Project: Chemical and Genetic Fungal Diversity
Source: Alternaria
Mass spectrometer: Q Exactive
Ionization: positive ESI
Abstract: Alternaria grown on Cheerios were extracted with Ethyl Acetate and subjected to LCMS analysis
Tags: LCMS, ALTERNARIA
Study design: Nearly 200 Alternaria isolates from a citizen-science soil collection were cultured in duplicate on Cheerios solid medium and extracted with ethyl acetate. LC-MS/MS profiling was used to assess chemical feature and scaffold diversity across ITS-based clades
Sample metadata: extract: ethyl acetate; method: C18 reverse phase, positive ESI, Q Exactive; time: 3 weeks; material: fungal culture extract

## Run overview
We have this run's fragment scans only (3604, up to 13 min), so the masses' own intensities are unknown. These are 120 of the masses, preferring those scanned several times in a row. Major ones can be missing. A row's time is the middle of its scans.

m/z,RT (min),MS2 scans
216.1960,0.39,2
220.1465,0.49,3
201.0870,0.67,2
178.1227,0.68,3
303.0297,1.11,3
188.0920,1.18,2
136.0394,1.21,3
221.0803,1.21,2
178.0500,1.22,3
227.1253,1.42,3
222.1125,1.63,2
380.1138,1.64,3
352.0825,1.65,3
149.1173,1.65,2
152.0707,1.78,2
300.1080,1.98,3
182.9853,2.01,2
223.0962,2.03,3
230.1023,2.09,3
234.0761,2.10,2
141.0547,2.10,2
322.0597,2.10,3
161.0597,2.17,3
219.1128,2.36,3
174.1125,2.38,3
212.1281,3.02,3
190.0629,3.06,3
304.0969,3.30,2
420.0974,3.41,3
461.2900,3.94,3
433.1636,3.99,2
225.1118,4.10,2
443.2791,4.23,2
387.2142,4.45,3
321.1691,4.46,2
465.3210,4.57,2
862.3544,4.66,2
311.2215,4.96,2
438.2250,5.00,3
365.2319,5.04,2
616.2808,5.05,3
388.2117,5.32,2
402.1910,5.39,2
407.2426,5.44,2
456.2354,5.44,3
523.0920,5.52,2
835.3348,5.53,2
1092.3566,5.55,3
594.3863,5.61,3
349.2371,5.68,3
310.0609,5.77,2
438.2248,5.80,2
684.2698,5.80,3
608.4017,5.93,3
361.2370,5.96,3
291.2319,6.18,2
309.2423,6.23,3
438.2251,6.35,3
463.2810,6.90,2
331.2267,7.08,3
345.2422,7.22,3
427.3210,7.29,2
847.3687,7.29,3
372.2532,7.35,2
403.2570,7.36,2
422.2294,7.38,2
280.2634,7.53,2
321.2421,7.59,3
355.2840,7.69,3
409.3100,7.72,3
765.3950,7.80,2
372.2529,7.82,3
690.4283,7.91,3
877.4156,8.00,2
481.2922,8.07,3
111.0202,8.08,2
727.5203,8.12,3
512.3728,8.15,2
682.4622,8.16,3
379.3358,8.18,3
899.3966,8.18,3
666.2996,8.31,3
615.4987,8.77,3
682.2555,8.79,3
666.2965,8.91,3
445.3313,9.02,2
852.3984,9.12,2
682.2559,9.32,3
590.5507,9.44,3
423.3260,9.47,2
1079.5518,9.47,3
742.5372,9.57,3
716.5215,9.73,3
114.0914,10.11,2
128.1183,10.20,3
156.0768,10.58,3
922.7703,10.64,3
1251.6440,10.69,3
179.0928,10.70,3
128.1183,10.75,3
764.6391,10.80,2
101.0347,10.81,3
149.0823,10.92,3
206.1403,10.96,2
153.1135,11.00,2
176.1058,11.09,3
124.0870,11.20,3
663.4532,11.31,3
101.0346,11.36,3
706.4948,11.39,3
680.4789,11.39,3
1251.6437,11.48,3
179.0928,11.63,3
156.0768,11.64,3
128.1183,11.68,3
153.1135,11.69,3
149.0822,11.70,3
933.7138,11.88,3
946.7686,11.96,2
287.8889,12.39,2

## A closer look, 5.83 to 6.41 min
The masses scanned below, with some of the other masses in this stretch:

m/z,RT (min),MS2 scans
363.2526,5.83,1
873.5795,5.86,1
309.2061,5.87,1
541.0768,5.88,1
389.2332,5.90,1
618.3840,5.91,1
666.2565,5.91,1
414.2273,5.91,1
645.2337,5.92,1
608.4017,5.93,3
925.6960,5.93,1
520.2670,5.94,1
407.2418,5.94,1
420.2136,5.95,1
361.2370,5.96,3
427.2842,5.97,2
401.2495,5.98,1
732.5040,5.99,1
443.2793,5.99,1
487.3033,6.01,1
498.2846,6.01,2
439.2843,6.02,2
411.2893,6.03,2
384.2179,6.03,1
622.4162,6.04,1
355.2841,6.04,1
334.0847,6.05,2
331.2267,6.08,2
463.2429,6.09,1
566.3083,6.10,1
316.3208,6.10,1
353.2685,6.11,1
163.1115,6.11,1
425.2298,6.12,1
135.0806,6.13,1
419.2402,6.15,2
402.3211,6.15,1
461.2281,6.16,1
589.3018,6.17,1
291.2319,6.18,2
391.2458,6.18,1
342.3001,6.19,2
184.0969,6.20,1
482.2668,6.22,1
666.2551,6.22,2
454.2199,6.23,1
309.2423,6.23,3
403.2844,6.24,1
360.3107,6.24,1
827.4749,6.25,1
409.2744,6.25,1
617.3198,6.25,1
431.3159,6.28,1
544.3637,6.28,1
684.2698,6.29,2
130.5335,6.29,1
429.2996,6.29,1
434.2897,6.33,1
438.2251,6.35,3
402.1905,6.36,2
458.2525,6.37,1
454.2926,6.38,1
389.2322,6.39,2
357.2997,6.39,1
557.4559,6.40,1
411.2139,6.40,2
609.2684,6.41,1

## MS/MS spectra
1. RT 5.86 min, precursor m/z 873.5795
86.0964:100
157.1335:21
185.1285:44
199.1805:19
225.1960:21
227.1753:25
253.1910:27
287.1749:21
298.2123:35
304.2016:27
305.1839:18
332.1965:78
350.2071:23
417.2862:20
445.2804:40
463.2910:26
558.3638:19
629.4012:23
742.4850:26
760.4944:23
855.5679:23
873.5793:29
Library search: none. No formula scored well. Mass differences fit H2O to 855.5679. Small ions: 157.1335 C8H17N2O+, 86.0964 C5H12N+.

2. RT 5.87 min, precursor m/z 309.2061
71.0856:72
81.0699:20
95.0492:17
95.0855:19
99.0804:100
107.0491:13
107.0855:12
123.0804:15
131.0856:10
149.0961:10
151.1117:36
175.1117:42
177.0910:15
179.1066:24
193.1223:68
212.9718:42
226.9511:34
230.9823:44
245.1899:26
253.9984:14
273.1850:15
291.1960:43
Tentatively the lipid FA 18:4;O2 (C18H28O4, [M+H]+).
Peak assignments:
- 71.0856 C5H11+
- 81.0699 C6H9+
- 95.0492 C6H7O+
- 95.0855 C7H11+
- 99.0804 C6H11O+
- 107.0491 C7H7O+
- 107.0855 C8H11+
- 123.0804 C8H11O+
- 131.0856 C10H11+
- 149.0961 C10H13O+
- 151.1117 C10H15O+
- 175.1117 C12H15O+
- 177.0910 C11H13O2+
- 179.1066 C11H15O2+
- 193.1223 C12H17O2+
- 245.1899 C17H25O+ (CH2O2 + H2O lost)
- 273.1850 C18H25O2+ (2 H2O lost)
- 291.1960 C18H27O3+ (H2O lost)

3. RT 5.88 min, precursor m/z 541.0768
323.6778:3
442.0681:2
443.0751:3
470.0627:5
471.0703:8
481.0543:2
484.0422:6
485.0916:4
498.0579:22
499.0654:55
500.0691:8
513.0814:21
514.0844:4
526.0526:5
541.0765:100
C29H17O11+; most likely C29H16O11 as [M+H]+. No structure assigned.
Peak assignments:
- 443.0751 C25H15O8+ (C4H2O3 lost)
- 471.0703 C26H15O9+ (C3H2O2 lost)
- 498.0579 C27H14O10+•
- 499.0654 C27H15O10+ (C2H2O lost)
- 513.0814 C28H17O10+ (CO lost)
- 541.0765 precursor

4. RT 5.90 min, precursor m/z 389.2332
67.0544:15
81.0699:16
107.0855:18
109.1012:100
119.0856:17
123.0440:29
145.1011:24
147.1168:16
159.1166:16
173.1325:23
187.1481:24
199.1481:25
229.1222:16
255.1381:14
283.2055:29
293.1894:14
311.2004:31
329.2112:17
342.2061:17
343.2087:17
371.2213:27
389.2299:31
C23H33O5+; most likely C23H32O5 as [M+H]+. No structure assigned.
Peak assignments:
- 67.0544 C5H7+
- 81.0699 C6H9+
- 107.0855 C8H11+
- 109.1012 C8H13+
- 119.0856 C9H11+
- 123.0440 C7H7O2+
- 145.1011 C11H13+
- 147.1168 C11H15+
- 159.1166 C12H15+
- 173.1325 C13H17+
- 187.1481 C14H19+
- 199.1481 C15H19+
- 229.1222 C15H17O2+
- 255.1381 C17H19O2+
- 283.2055 C20H27O+
- 293.1894 C21H25O+
- 311.2004 C21H27O2+ (C2H6O3 lost)
- 329.2112 C21H29O3+ (C2H4O2 lost)
- 371.2213 C23H31O4+ (H2O lost)
- 389.2299 precursor

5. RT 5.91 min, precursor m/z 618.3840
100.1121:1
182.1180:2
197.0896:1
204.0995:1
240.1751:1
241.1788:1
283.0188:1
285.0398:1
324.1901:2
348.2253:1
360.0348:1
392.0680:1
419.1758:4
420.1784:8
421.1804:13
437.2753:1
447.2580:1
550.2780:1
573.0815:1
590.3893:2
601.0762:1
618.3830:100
C30H53N5NaO7+; most likely C30H53N5O7 as [M+Na]+. No structure assigned. This scan alone may not settle the call.
Ranked candidates for C30H53N5O7 [M+Na]+:
- Isariin B, CCCCCCC1CC(=O)NCC(=O)NC(C(C)C)C(=O)NC(CC(C)C)C(=O)NC(C)C(=O)NC(C(C)C)C(=O)O1 (13%)
- CCCCC(C)C1CC(=O)NCC(=O)NC(C(C)C)C(=O)NC(CC(C)C)C(=O)NC(C)C(=O)NC(C(C)C)C(=O)O1 (7%)
- none of these (80%)
Peak assignments:
- 100.1121 C6H14N+
- 182.1180 C10H16NO2+
- 197.0896 C7H14N2NaO3+
- 204.0995 C10H15NNaO2+
- 240.1751 C17H22N+
- 324.1901 C14H27N3NaO4+
- 421.1804 C18H28N3NaO7+•
- 437.2753 C22H37N4O5+
- 447.2580 C21H36N4NaO5+
- 590.3893 C29H53N5NaO6+ (CO lost)
- 618.3830 precursor

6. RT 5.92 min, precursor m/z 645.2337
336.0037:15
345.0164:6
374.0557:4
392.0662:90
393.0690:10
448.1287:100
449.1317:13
Tentative composition C33H39O13+. The selected precursor is its M+2 isotope peak.

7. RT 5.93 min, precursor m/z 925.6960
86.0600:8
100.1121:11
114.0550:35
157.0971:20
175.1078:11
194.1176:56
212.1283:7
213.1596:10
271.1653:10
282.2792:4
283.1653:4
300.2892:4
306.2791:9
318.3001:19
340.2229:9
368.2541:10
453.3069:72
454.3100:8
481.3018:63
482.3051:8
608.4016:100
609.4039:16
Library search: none. No formula scored well. Small ions: 157.0971 C7H13N2O2+, 114.0550 C5H8NO2+, 100.1121 C6H14N+, 86.0600 C4H8NO+.

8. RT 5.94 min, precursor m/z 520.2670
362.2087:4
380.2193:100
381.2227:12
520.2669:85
C29H39NNaO6+; most likely C29H39NO6 as [M+Na]+. No structure assigned.
Peak assignments:
- 380.2193 C22H31NNaO3+
- 520.2669 precursor

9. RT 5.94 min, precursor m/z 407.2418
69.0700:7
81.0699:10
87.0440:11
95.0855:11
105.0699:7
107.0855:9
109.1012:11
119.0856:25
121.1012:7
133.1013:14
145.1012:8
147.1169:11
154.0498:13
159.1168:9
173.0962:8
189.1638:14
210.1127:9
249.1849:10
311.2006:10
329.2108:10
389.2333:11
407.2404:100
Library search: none. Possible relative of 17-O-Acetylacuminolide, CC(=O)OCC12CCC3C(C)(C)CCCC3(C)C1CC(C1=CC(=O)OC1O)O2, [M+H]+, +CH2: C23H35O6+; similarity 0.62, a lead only. Formula candidates: C23H35O6+ 0.86. If C23H35O6+: assigned ions: 389.2333 C23H33O5+, 329.2108 C21H29O3+, 311.2006 C21H27O2+, 249.1849 C16H25O2+, 189.1638 C14H21+, 173.0962 C12H13O+, 159.1168 C12H15+, 147.1169 C11H15+, 145.1012 C11H13+, 133.1013 C10H13+, 121.1012 C9H13+, 119.0856 C9H11+, 109.1012 C8H13+, 107.0855 C8H11+, 105.0699 C8H9+, 95.0855 C7H11+, 87.0440 C4H7O2+, 81.0699 C6H9+, 69.0700 C5H9+.

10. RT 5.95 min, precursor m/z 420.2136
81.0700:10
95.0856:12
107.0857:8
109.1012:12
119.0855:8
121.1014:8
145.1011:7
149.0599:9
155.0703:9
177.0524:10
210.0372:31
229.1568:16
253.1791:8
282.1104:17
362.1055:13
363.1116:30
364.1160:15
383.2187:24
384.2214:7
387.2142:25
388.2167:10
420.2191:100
Tentative composition C24H31NNaO4+. Possibly formed in the source.
Peak assignments:
- 81.0700 C6H9+
- 95.0856 C7H11+
- 107.0857 C8H11+
- 109.1012 C8H13+
- 119.0855 C9H11+
- 121.1014 C9H13+
- 145.1011 C11H13+
- 149.0599 C9H9O2+
- 155.0703 C8H11O3+
- 177.0524 C8H10NaO3+
- 229.1568 C14H22NaO+
- 253.1791 C15H25O3+
- 282.1104 C15H17NNaO3+
- 420.2191 precursor

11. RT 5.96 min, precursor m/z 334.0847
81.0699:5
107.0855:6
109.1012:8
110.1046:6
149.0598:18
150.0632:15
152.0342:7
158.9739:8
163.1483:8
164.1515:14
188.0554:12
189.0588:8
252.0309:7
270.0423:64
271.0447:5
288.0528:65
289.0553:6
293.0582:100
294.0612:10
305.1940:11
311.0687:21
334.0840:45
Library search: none. No formula scored well. Small ions: 109.1012 C8H13+, 107.0855 C8H11+, 81.0699 C6H9+.

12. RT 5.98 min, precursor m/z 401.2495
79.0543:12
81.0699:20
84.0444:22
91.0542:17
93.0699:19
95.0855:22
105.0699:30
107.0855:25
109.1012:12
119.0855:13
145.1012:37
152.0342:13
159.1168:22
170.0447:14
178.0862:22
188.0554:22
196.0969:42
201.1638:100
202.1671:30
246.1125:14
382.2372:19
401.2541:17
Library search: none. No formula scored well. Small ions: 159.1168 C12H15+, 145.1012 C11H13+, 119.0855 C9H11+, 109.1012 C8H13+, 107.0855 C8H11+, 105.0699 C8H9+, 95.0855 C7H11+, 93.0699 C7H9+, 91.0542 C7H7+, 84.0444 C4H6NO+, 81.0699 C6H9+, 79.0543 C6H7+.

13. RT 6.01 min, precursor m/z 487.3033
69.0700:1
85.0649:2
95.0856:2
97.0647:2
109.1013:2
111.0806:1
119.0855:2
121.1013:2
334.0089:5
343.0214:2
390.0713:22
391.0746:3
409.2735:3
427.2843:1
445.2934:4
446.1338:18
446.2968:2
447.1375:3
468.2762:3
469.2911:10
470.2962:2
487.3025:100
C27H44NaO6+; most likely C27H44O6 as [M+Na]+. No structure assigned.

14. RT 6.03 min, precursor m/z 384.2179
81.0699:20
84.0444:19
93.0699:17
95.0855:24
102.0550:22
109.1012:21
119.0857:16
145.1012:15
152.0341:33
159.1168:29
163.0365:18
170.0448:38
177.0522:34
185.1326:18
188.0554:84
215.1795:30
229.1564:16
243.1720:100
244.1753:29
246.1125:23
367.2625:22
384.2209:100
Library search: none. No formula scored well. Small ions: 170.0448 C7H8NO4+, 159.1168 C12H15+, 145.1012 C11H13+, 119.0857 C9H11+, 109.1012 C8H13+, 102.0550 C4H8NO2+, 95.0855 C7H11+, 93.0699 C7H9+, 84.0444 C4H6NO+, 81.0699 C6H9+.

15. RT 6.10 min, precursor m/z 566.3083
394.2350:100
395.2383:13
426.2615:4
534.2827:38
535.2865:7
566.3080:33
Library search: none. Formula candidates: C31H45NNaO7+ 0.51. If right, neutral C31H45NO7, [M+Na]+. If C31H45NNaO7+: assigned ions: 534.2827 C30H41NNaO6+, 426.2615 C24H37NNaO4+, 394.2350 C23H33NNaO3+. Mass differences fit CH4O to 534.2827.

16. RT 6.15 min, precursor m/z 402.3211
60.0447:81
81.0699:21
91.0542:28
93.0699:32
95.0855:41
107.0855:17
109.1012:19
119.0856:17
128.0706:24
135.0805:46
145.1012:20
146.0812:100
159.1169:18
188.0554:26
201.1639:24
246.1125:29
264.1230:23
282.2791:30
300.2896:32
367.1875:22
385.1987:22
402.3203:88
C22H44NO5+; most likely C22H43NO5 as [M+H]+. No structure assigned. This scan alone may not settle the call.
Ranked candidates for C22H43NO5 [M+H]+:
- [(2R,3S,4R)-2-acetamido-3,4-dihydroxyoctadecyl] acetate, CCCCCCCCCCCCCCC(O)C(O)C(COC(C)=O)NC(C)=O (13%)
- CCCCCCCCCCCCCCC(O)C(O)C(CO)N(C(C)=O)C(C)=O (11%)
- CCCCCCCCCCCCCCC(OC(C)=O)C(O)C(CO)NC(C)=O (9%)
- CCCCCCCCCCCCCCC(O)C(OC(C)=O)C(CO)NC(C)=O (4%)
- none of these (63%)
Peak assignments:
- 60.0447 C2H6NO+
- 81.0699 C6H9+
- 91.0542 C7H7+
- 93.0699 C7H9+
- 95.0855 C7H11+
- 107.0855 C8H11+
- 109.1012 C8H13+
- 119.0856 C9H11+
- 128.0706 C6H10NO2+
- 135.0805 C9H11O+
- 145.1012 C11H13+
- 146.0812 C6H12NO3+
- 159.1169 C12H15+
- 201.1639 C15H21+
- 282.2791 C18H36NO+
- 300.2896 C18H38NO2+
- 402.3203 precursor

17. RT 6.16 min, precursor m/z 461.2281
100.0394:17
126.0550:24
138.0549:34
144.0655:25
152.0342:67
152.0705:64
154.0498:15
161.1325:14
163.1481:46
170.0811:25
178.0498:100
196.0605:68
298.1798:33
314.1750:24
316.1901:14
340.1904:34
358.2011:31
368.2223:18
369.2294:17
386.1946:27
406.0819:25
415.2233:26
Tentative composition C24H33N2O7+.
Peak assignments:
- 100.0394 C4H6NO2+
- 126.0550 C6H8NO2+
- 138.0549 C7H8NO2+
- 144.0655 C6H10NO3+
- 152.0342 C7H6NO3+
- 152.0705 C8H10NO2+
- 154.0498 C7H8NO3+
- 161.1325 C12H17+
- 163.1481 C12H19+
- 170.0811 C8H12NO3+
- 178.0498 C9H8NO3+
- 196.0605 C9H10NO4+
- 298.1798 C19H24NO2+
- 314.1750 C19H24NO3+
- 316.1901 C19H26NO3+
- 340.1904 C21H26NO3+
- 358.2011 C21H28NO4+
- 368.2223 C23H30NO3+ (CH3NO4 lost)
- 369.2294 C23H31NO3+•
- 415.2233 C23H31N2O5+ (CH2O2 lost)

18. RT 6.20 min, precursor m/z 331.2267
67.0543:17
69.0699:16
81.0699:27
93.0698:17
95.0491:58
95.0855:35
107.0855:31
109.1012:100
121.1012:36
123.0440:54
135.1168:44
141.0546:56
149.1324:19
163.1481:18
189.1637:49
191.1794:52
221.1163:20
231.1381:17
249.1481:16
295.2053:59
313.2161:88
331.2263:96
The ion is C21H31O3+.
Peak assignments:
- 67.0543 C5H7+
- 69.0699 C5H9+
- 81.0699 C6H9+
- 93.0698 C7H9+
- 95.0491 C6H7O+
- 95.0855 C7H11+
- 107.0855 C8H11+
- 109.1012 C8H13+
- 121.1012 C9H13+
- 123.0440 C7H7O2+
- 135.1168 C10H15+
- 141.0546 C7H9O3+
- 149.1324 C11H17+
- 163.1481 C12H19+
- 189.1637 C14H21+
- 191.1794 C14H23+
- 221.1163 C13H17O3+
- 231.1381 C15H19O2+
- 249.1481 C15H21O3+ (C6H10 lost)
- 295.2053 C21H27O+ (2 H2O lost)
- 313.2161 C21H29O2+ (H2O lost)
- 331.2263 precursor

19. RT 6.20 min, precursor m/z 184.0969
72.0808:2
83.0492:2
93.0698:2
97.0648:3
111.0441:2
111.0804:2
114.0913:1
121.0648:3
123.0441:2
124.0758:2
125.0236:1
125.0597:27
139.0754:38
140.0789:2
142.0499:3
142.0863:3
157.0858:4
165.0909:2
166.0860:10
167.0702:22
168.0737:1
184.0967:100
The ion is C9H14NO3+.
Peak assignments:
- 72.0808 C4H10N+
- 83.0492 C5H7O+
- 93.0698 C7H9+ (C2H5NO3 lost)
- 97.0648 C6H9O+ (C3H5NO2 lost)
- 111.0441 C6H7O2+ (C3H7NO lost)
- 111.0804 C7H11O+ (C2H3NO2 lost)
- 121.0648 C8H9O+ (CH5NO2 lost)
- 123.0441 C7H7O2+ (C2H7NO lost)
- 124.0758 C7H10NO+ (C2H4O2 lost)
- 125.0597 C7H9O2+ (C2H5NO lost)
- 139.0754 C8H11O2+ (CH3NO lost)
- 142.0499 C6H8NO3+ (C3H6 lost)
- 142.0863 C7H12NO2+ (C2H2O lost)
- 157.0858 C8H13O3+ (HCN lost)
- 166.0860 C9H12NO2+ (H2O lost)
- 167.0702 C9H11O3+ (NH3 lost)
- 184.0967 precursor

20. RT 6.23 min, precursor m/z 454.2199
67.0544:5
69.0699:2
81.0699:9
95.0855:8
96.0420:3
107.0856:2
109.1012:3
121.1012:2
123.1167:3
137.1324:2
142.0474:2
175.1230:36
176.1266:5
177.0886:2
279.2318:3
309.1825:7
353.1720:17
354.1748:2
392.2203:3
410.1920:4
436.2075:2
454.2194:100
C24H33NNaO6+; most likely C24H33NO6 as [M+Na]+. No structure assigned.

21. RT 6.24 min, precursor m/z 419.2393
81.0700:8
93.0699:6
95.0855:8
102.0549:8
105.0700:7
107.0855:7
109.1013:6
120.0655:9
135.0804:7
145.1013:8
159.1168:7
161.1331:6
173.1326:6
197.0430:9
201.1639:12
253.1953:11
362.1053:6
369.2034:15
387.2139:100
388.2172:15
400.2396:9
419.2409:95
C22H36NaO6+; most likely C22H36O6 as [M+Na]+. No structure assigned. This scan alone may not settle the call.
Peak assignments:
- 81.0700 C6H9+
- 93.0699 C7H9+
- 95.0855 C7H11+
- 105.0700 C8H9+
- 107.0855 C8H11+
- 109.1013 C8H13+
- 135.0804 C9H11O+
- 145.1013 C11H13+
- 159.1168 C12H15+
- 161.1331 C12H17+
- 173.1326 C13H17+
- 197.0430 C7H10NaO5+
- 201.1639 C15H21+
- 253.1953 C19H25+
- 387.2139 C21H32NaO5+ (CH4O lost)
- 419.2409 precursor

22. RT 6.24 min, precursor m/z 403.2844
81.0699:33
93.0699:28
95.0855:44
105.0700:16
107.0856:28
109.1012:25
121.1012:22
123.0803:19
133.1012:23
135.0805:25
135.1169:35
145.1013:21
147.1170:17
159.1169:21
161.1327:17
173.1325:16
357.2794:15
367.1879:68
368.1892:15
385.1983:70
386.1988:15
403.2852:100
The ion is C25H39O4+.
Peak assignments:
- 81.0699 C6H9+
- 93.0699 C7H9+
- 95.0855 C7H11+
- 105.0700 C8H9+
- 107.0856 C8H11+
- 109.1012 C8H13+
- 121.1012 C9H13+
- 123.0803 C8H11O+
- 133.1012 C10H13+
- 135.0805 C9H11O+
- 135.1169 C10H15+
- 145.1013 C11H13+
- 147.1170 C11H15+
- 159.1169 C12H15+
- 161.1327 C12H17+
- 173.1325 C13H17+
- 357.2794 C24H37O2+ (CH2O2 lost)
- 403.2852 precursor

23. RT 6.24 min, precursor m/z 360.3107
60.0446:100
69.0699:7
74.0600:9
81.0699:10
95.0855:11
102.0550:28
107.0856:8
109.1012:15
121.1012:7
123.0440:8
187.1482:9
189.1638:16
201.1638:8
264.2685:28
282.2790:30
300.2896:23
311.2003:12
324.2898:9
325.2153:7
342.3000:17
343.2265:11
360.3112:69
The ion is C20H42NO4+.
Peak assignments:
- 60.0446 C2H6NO+
- 69.0699 C5H9+
- 74.0600 C3H8NO+
- 81.0699 C6H9+
- 95.0855 C7H11+
- 102.0550 C4H8NO2+
- 107.0856 C8H11+
- 109.1012 C8H13+
- 121.1012 C9H13+
- 123.0440 C7H7O2+
- 187.1482 C14H19+
- 189.1638 C14H21+
- 264.2685 C18H34N+
- 282.2790 C18H36NO+ (C2H6O3 lost)
- 300.2896 C18H38NO2+ (C2H4O2 lost)
- 324.2898 C20H38NO2+ (2 H2O lost)
- 342.3000 C20H40NO3+ (H2O lost)
- 360.3112 precursor

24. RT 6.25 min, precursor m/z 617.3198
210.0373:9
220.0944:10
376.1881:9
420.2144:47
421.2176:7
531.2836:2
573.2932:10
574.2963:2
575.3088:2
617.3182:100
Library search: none. Formula candidates: C29H50N2O10P+ 0.22.

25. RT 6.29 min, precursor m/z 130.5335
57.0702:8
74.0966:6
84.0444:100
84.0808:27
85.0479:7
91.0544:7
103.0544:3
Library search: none. No formula scored well.

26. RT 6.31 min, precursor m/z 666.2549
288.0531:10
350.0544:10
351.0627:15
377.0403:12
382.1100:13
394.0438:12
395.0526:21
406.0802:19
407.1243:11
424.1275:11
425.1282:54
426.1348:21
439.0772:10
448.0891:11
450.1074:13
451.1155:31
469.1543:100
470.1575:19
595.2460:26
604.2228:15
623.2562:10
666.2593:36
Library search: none. No formula scored well.

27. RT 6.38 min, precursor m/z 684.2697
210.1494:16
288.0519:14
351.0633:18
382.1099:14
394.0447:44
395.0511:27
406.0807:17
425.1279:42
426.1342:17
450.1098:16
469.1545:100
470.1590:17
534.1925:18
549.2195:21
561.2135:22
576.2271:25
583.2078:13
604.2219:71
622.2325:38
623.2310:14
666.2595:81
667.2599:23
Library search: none. Formula candidates: C41H38N3O7+ 0.16. Mass differences fit H2O to 666.2595.

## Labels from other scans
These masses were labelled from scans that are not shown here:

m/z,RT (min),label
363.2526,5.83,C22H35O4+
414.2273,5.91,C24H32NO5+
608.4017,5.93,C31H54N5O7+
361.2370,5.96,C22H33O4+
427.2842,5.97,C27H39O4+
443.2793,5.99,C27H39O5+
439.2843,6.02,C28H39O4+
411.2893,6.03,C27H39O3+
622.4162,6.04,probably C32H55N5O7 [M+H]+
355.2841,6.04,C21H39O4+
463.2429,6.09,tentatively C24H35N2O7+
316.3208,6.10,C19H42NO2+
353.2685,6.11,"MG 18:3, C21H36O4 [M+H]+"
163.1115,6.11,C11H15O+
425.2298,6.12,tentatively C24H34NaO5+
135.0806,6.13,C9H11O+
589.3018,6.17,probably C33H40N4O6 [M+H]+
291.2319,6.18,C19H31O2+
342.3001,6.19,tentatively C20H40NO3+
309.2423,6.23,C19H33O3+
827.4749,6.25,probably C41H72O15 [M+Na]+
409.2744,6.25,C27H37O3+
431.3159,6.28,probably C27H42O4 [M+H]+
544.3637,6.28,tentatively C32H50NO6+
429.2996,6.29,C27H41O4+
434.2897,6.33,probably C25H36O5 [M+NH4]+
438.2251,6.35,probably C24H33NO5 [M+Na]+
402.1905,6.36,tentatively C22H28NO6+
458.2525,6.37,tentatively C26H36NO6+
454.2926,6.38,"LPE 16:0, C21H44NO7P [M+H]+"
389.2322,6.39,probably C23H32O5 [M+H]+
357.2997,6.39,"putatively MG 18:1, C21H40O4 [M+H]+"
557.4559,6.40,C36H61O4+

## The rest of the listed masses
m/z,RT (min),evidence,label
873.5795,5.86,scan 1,no label
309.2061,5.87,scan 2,"tentatively FA 18:4;O2, C18H28O4 [M+H]+"
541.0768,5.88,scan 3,probably C29H16O11 [M+H]+
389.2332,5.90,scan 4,probably C23H32O5 [M+H]+
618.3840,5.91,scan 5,probably C30H53N5O7 [M+Na]+
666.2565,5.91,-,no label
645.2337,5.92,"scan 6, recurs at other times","perhaps an isotope peak of C33H39O13+ (perhaps background, or a peak's tail)"
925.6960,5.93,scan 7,no label
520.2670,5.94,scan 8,probably C29H39NO6 [M+Na]+
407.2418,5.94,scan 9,no label
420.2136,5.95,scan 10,tentatively C24H31NNaO4+
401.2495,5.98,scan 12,no label
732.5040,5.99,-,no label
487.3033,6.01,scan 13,probably C27H44O6 [M+Na]+
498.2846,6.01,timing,probably [M+H]+ of the molecule that gives 520.2670 (C29H39NO6)
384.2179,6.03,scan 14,no label
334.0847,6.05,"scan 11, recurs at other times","no label (perhaps background, or a peak's tail)"
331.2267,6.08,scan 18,C21H31O3+
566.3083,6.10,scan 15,no label
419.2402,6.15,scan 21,probably C22H36O6 [M+Na]+
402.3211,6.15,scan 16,probably C22H43NO5 [M+H]+
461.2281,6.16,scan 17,tentatively C24H33N2O7+
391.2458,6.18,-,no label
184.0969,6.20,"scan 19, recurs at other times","C9H14NO3+ (perhaps background, or a peak's tail)"
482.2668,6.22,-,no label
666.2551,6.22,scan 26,no label
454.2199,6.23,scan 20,probably C24H33NO6 [M+Na]+
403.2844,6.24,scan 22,C25H39O4+
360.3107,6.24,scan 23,C20H42NO4+
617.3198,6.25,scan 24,no label
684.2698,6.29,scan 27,no label
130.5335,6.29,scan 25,no label
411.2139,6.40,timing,probably [M+Na]+ of the molecule that gives 389.2322 (C23H32O5)
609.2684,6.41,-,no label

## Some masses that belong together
- At 5.94 min, 2 masses probably come from one molecule, C29H39NO6: 520.2670 [M+Na]+ and 498.2846 [M+H]+.
- At 6.39 min, 2 masses probably come from one molecule, C23H32O5: 389.2322 [M+H]+ and 411.2139 [M+Na]+.